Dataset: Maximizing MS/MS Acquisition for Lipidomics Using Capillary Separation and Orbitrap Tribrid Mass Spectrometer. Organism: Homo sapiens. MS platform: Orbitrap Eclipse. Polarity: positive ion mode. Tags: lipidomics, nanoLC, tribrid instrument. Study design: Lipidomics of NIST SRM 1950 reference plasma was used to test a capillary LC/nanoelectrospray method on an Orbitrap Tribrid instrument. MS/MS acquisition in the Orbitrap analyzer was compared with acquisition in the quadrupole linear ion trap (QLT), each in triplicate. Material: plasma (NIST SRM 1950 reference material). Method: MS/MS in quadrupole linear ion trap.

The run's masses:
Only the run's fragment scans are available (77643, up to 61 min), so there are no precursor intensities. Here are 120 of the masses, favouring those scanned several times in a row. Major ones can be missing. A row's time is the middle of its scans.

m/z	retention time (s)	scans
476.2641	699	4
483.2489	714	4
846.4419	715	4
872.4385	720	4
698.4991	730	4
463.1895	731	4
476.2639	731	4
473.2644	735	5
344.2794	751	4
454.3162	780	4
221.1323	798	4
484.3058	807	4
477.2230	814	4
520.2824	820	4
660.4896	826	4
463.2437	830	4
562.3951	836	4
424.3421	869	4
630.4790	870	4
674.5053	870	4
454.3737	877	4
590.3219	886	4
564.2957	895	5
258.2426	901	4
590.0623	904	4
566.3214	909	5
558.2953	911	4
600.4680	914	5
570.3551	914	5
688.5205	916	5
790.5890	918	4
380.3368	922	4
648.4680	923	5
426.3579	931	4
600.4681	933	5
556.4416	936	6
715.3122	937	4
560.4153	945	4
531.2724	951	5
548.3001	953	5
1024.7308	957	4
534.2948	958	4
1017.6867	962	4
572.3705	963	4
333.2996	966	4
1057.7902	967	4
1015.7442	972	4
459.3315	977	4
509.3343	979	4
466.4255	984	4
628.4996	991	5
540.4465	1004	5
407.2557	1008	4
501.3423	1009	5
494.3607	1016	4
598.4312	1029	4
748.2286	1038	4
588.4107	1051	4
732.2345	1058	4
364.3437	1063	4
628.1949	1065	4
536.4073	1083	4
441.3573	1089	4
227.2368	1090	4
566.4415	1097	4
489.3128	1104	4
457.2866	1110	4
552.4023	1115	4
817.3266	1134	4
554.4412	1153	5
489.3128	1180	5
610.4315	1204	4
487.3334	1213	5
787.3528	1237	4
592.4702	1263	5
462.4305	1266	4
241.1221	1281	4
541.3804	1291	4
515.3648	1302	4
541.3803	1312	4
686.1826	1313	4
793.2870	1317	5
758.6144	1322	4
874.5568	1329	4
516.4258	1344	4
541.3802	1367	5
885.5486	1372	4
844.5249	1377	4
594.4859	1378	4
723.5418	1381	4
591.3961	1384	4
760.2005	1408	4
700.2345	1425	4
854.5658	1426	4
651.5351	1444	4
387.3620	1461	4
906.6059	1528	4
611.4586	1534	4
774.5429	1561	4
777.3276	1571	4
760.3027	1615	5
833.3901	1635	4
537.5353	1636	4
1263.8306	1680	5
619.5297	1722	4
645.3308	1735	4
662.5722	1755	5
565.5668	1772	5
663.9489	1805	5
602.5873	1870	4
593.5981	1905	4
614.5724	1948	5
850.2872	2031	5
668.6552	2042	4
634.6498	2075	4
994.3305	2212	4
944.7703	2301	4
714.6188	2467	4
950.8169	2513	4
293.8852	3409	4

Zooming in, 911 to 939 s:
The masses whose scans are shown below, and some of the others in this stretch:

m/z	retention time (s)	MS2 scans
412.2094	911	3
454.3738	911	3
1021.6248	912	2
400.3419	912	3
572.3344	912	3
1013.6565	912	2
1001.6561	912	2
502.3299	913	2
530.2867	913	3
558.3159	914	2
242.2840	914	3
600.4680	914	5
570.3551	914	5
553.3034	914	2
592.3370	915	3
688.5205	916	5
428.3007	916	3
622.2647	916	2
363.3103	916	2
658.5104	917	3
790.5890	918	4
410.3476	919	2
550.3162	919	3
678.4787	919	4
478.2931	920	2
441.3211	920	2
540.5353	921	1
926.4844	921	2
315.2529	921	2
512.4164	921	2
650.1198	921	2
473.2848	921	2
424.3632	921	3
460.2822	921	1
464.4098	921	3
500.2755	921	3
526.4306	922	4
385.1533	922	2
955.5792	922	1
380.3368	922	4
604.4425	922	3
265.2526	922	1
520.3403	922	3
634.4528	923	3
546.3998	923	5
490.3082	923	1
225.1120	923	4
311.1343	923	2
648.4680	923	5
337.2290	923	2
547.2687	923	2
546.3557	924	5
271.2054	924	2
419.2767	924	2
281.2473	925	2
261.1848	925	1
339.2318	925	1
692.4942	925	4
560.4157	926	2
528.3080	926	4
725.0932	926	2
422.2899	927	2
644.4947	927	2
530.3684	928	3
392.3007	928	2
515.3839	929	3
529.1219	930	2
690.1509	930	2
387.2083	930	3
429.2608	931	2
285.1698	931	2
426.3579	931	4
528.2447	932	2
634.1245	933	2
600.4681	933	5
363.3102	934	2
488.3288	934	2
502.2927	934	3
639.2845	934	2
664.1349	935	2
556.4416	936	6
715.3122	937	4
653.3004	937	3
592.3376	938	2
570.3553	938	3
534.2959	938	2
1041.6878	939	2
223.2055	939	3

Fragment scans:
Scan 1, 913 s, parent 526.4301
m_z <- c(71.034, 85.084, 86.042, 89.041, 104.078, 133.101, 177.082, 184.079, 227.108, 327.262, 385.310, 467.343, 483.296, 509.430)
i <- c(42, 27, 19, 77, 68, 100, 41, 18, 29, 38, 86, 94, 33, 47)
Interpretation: Not annotated.

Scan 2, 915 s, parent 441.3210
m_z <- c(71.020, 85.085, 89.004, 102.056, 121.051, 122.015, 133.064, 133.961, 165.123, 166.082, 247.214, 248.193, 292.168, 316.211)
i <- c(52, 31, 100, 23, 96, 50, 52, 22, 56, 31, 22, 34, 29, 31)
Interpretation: The ion is C25H45O6+. A better scan would help confirm this. Much of the strong signal is not assigned to this ion.

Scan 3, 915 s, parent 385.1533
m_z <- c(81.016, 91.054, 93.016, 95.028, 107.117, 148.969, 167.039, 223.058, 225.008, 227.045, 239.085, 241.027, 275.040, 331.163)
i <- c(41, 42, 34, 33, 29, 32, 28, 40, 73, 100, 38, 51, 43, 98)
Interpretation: No annotation.

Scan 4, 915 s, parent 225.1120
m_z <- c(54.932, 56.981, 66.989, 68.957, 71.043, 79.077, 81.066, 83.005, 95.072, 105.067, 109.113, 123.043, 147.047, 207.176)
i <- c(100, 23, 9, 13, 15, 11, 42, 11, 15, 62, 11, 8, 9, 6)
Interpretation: The ion is C12H17O4+. A better scan would help confirm this.

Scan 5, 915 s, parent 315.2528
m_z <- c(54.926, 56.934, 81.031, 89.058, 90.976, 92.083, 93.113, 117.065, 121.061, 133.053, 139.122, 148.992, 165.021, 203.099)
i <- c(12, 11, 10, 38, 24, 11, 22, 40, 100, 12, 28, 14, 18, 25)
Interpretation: The ion is C18H35O4+. A better scan would help confirm this. Much of the strong signal is not assigned to this ion.

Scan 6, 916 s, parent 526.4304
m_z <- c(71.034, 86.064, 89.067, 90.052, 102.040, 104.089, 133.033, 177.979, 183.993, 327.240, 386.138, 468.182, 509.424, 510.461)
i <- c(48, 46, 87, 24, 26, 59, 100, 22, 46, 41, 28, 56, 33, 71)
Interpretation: Best ion formula, uncertain: C27H60NO8+. A better scan would help confirm this. Much of the strong signal is not assigned to this ion.

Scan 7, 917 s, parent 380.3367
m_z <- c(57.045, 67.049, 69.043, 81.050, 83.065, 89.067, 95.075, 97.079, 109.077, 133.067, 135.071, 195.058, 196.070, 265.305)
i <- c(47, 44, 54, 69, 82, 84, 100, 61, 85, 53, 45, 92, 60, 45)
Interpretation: The ion is C20H46NO5+. A better scan would help confirm this. Much of the strong signal is not assigned to this ion.

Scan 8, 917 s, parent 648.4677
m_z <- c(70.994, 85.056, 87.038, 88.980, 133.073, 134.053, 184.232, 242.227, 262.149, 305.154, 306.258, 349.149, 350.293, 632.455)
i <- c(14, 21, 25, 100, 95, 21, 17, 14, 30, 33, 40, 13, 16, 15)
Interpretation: The ion is C34H66NO10+. A better scan would help confirm this. Much of the strong signal is not assigned to this ion.

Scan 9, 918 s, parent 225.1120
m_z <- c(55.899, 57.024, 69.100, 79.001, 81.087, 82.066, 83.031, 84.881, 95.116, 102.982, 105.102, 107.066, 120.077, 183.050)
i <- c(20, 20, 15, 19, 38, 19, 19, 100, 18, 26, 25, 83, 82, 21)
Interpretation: The ion is C12H17O4+. A better scan would help confirm this. Much of the strong signal is not assigned to this ion.

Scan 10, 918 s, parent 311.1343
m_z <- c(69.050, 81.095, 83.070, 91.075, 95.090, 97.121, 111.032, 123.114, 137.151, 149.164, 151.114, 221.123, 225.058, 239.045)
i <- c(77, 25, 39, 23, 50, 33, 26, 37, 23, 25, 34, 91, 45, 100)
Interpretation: Likely metal adduct ion. A better scan would help confirm this. (p = 0.85)

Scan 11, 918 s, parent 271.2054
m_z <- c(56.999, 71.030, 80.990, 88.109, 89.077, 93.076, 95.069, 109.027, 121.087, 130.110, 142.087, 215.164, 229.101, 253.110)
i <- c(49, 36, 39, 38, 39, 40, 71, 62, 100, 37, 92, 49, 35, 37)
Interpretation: No annotation.

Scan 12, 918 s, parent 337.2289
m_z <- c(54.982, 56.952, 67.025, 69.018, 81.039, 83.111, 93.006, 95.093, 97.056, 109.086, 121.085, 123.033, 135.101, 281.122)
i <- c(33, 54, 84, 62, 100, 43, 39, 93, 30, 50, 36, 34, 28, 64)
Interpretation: No confident match or formula.

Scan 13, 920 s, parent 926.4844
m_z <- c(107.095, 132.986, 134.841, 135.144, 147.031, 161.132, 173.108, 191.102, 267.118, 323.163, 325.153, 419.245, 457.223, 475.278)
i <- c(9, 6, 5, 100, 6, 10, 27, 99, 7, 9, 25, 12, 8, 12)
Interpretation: The ion is C57H68NO10+. A better scan would help confirm this. Much of the strong signal is not assigned to this ion.

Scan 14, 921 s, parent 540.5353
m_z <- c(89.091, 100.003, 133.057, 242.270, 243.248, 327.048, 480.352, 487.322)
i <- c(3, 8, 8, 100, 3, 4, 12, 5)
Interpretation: Best ion formula, uncertain: C34H70NO3+. Much of the strong signal is not assigned to this ion.

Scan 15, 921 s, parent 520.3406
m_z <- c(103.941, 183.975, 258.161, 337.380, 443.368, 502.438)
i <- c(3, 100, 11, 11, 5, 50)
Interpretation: Best ion formula, uncertain: C26H51NO7P+. A better scan would help confirm this.

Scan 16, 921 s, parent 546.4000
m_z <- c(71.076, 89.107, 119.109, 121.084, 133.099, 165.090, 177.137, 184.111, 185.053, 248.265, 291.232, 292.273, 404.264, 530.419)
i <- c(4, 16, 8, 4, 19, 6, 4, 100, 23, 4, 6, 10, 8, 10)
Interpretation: Best ion formula, uncertain: C29H56NO8+. A better scan would help confirm this. (p = 0.72).
Peak formulas, by exact mass:
165.090 = C10H13O2+
184.111 = C13H14N+
291.232 = C19H31O2+
404.264 = C20H38NO7+

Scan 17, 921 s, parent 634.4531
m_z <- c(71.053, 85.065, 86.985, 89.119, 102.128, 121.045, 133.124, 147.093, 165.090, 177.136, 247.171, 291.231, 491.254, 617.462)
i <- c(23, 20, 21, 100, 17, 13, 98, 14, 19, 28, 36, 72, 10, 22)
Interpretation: The ion is C33H64NO10+. A better scan would help confirm this. Much of the strong signal is not assigned to this ion.

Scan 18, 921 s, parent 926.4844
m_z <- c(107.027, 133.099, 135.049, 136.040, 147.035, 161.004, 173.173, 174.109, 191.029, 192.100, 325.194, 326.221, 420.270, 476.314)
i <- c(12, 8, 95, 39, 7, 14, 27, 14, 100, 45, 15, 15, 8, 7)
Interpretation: The ion is C57H68NO10+. A better scan would help confirm this.

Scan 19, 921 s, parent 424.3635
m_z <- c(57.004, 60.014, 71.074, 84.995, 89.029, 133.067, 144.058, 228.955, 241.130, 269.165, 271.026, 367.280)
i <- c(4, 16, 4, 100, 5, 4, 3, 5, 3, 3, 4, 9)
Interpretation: The ion is C22H50NO6+. A better scan would help confirm this. Much of the strong signal is not assigned to this ion.

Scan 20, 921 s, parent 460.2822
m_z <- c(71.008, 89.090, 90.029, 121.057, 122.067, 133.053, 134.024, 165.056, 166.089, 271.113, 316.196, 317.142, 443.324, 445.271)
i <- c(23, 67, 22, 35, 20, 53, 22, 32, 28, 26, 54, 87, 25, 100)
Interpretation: Best ion formula, uncertain: C23H43NO6P+. This ion alone may not settle the call.

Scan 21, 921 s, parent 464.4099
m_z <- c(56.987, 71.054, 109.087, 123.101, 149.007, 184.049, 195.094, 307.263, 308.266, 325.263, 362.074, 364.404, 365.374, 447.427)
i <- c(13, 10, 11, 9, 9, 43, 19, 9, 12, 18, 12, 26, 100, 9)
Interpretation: Best ion formula, uncertain: C29H54NO3+. Much of the strong signal is not assigned to this ion.

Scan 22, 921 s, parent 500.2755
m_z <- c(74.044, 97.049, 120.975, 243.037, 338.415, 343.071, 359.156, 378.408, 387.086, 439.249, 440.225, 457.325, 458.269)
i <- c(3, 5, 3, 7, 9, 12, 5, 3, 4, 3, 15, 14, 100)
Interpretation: Best ion formula, uncertain: C23H44NNaO7P+. A better scan would help confirm this.

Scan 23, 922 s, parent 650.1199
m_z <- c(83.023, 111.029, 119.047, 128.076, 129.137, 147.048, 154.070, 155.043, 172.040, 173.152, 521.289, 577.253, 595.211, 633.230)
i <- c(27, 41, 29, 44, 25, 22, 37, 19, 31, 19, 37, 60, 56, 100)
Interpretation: Unassigned.

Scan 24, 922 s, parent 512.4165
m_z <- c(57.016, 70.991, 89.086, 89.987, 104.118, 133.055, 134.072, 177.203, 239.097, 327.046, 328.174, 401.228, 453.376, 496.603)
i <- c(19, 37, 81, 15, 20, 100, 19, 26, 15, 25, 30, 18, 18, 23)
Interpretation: The ion is C26H58NO8+. A better scan would help confirm this. Much of the strong signal is not assigned to this ion.

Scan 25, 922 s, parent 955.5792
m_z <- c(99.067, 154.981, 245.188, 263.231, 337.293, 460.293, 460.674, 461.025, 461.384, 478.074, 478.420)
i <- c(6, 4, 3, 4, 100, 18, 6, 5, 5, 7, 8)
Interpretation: Best ion formula, uncertain: C46H89N2O14P2+. This ion alone may not settle the call. Much of the strong signal is not assigned to this ion.

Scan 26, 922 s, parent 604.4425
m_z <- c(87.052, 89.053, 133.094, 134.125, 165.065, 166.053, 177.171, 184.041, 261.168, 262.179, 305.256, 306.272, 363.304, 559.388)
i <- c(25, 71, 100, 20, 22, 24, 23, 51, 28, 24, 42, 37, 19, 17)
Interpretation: The ion is C32H62NO9+. A better scan would help confirm this. Much of the strong signal is not assigned to this ion.

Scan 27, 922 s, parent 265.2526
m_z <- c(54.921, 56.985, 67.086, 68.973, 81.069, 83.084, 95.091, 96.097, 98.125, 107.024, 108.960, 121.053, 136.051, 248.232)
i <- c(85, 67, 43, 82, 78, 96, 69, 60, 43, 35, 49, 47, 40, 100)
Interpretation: Best ion formula, uncertain: C18H33O+. Possibly formed in the source. Much of the strong signal is not assigned to this ion.

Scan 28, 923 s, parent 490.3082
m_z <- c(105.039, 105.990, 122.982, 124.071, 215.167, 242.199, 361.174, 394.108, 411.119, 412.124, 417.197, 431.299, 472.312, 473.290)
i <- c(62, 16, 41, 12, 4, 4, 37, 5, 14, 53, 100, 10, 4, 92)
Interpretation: Best ion formula, uncertain: C28H45NO4P+. This ion alone may not settle the call.

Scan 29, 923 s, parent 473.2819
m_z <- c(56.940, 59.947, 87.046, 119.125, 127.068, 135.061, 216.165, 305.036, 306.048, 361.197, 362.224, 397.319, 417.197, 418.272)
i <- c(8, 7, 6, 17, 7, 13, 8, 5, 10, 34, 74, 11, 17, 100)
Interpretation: Best ion formula, uncertain: C28H42O4P+. A better scan would help confirm this. Much of the strong signal is not assigned to this ion.

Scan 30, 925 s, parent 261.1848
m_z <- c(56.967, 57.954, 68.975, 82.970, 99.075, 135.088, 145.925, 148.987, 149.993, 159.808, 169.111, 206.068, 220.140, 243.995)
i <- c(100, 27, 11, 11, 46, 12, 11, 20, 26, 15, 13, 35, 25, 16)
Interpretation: Unassigned.

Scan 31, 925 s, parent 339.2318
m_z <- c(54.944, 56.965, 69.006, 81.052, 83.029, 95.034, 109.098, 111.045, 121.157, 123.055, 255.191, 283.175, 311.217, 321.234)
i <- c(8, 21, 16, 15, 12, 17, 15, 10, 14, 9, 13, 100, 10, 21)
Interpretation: No annotation.

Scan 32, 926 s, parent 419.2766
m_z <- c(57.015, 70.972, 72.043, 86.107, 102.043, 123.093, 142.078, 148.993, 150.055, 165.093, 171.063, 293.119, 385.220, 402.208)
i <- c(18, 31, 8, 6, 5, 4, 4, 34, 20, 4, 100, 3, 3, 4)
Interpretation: Best ion formula, uncertain: C23H40NaO5+. This ion alone may not settle the call. Much of the strong signal is not assigned to this ion.

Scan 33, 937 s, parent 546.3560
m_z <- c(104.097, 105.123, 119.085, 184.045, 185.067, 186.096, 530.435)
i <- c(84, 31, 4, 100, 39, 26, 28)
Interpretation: The ion is C28H53NO7P+. A better scan would help confirm this. Much of the strong signal is not assigned to this ion.

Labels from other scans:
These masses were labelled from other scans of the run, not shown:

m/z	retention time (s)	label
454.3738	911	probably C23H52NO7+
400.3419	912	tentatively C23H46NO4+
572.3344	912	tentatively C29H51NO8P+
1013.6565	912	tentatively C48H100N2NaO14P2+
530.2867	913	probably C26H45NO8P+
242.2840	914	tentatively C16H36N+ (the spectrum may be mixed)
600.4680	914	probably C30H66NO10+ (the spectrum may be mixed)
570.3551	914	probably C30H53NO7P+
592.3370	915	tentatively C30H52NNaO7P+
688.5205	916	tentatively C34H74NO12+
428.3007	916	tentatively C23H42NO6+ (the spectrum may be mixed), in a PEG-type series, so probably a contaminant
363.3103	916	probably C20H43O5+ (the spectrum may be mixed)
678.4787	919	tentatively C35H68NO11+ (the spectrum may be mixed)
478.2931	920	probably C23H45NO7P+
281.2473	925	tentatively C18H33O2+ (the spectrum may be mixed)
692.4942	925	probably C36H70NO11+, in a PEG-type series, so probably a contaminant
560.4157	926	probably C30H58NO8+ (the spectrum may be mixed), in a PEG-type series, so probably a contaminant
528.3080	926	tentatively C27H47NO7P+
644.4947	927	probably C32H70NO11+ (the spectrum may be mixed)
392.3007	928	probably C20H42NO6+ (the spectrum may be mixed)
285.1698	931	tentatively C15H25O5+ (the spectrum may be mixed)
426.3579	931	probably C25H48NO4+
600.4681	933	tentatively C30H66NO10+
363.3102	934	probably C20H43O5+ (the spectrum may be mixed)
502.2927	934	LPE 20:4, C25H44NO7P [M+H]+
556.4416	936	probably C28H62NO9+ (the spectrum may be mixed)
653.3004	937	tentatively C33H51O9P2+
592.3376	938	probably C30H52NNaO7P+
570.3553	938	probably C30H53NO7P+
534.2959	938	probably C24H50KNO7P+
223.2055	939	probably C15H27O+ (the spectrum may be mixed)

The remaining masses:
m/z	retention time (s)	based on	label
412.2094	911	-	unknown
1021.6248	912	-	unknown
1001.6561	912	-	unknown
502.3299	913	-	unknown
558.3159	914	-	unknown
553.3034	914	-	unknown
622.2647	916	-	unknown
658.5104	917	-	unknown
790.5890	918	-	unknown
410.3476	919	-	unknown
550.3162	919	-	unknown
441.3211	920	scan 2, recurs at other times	probably C25H45O6+ (the spectrum may be mixed) (perhaps background, or a peak's tail)
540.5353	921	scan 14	tentatively C34H70NO3+ (the spectrum may be mixed)
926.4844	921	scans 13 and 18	probably C57H68NO10+ (the spectrum may be mixed)
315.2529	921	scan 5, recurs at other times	probably C18H35O4+ (the spectrum may be mixed) (perhaps background, or a peak's tail)
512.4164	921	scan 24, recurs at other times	probably C26H58NO8+ (the spectrum may be mixed) (perhaps background, or a peak's tail)
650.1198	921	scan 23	unknown
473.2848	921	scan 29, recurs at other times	tentatively C28H42O4P+ (the spectrum may be mixed) (perhaps background, or a peak's tail)
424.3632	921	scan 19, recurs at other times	probably C22H50NO6+ (the spectrum may be mixed) (perhaps background, or a peak's tail)
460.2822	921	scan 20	tentatively C23H43NO6P+
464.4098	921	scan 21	tentatively C29H54NO3+ (the spectrum may be mixed)
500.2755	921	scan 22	tentatively C23H44NNaO7P+
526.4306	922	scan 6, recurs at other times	tentatively C27H60NO8+ (the spectrum may be mixed) (perhaps background, or a peak's tail)
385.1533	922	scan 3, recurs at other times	unknown (perhaps background, or a peak's tail)
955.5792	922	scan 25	tentatively C46H89N2O14P2+ (the spectrum may be mixed)
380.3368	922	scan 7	probably C20H46NO5+ (the spectrum may be mixed)
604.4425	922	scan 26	probably C32H62NO9+ (the spectrum may be mixed), in a PEG-type series, so probably a contaminant
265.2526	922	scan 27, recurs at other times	tentatively C18H33O+ (the spectrum may be mixed) (perhaps background, or a peak's tail)
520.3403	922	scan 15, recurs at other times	tentatively C26H51NO7P+ (perhaps background, or a peak's tail)
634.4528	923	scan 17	probably C33H64NO10+ (the spectrum may be mixed)
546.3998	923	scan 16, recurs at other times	tentatively C29H56NO8+ (perhaps background, or a peak's tail)
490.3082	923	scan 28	tentatively C28H45NO4P+
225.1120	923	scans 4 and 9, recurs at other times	probably C12H17O4+ (perhaps background, or a peak's tail)
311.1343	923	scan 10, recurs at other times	probably a metal adduct ion (perhaps background, or a peak's tail)
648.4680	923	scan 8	probably C34H66NO10+ (the spectrum may be mixed), in a PEG-type series, so probably a contaminant
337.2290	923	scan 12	unknown
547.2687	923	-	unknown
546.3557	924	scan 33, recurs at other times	probably C28H53NO7P+ (the spectrum may be mixed) (perhaps background, or a peak's tail)
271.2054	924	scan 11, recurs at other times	unknown (perhaps background, or a peak's tail)
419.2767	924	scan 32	tentatively C23H40NaO5+ (the spectrum may be mixed)
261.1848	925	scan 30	unknown
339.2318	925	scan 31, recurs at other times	unknown (perhaps background, or a peak's tail)
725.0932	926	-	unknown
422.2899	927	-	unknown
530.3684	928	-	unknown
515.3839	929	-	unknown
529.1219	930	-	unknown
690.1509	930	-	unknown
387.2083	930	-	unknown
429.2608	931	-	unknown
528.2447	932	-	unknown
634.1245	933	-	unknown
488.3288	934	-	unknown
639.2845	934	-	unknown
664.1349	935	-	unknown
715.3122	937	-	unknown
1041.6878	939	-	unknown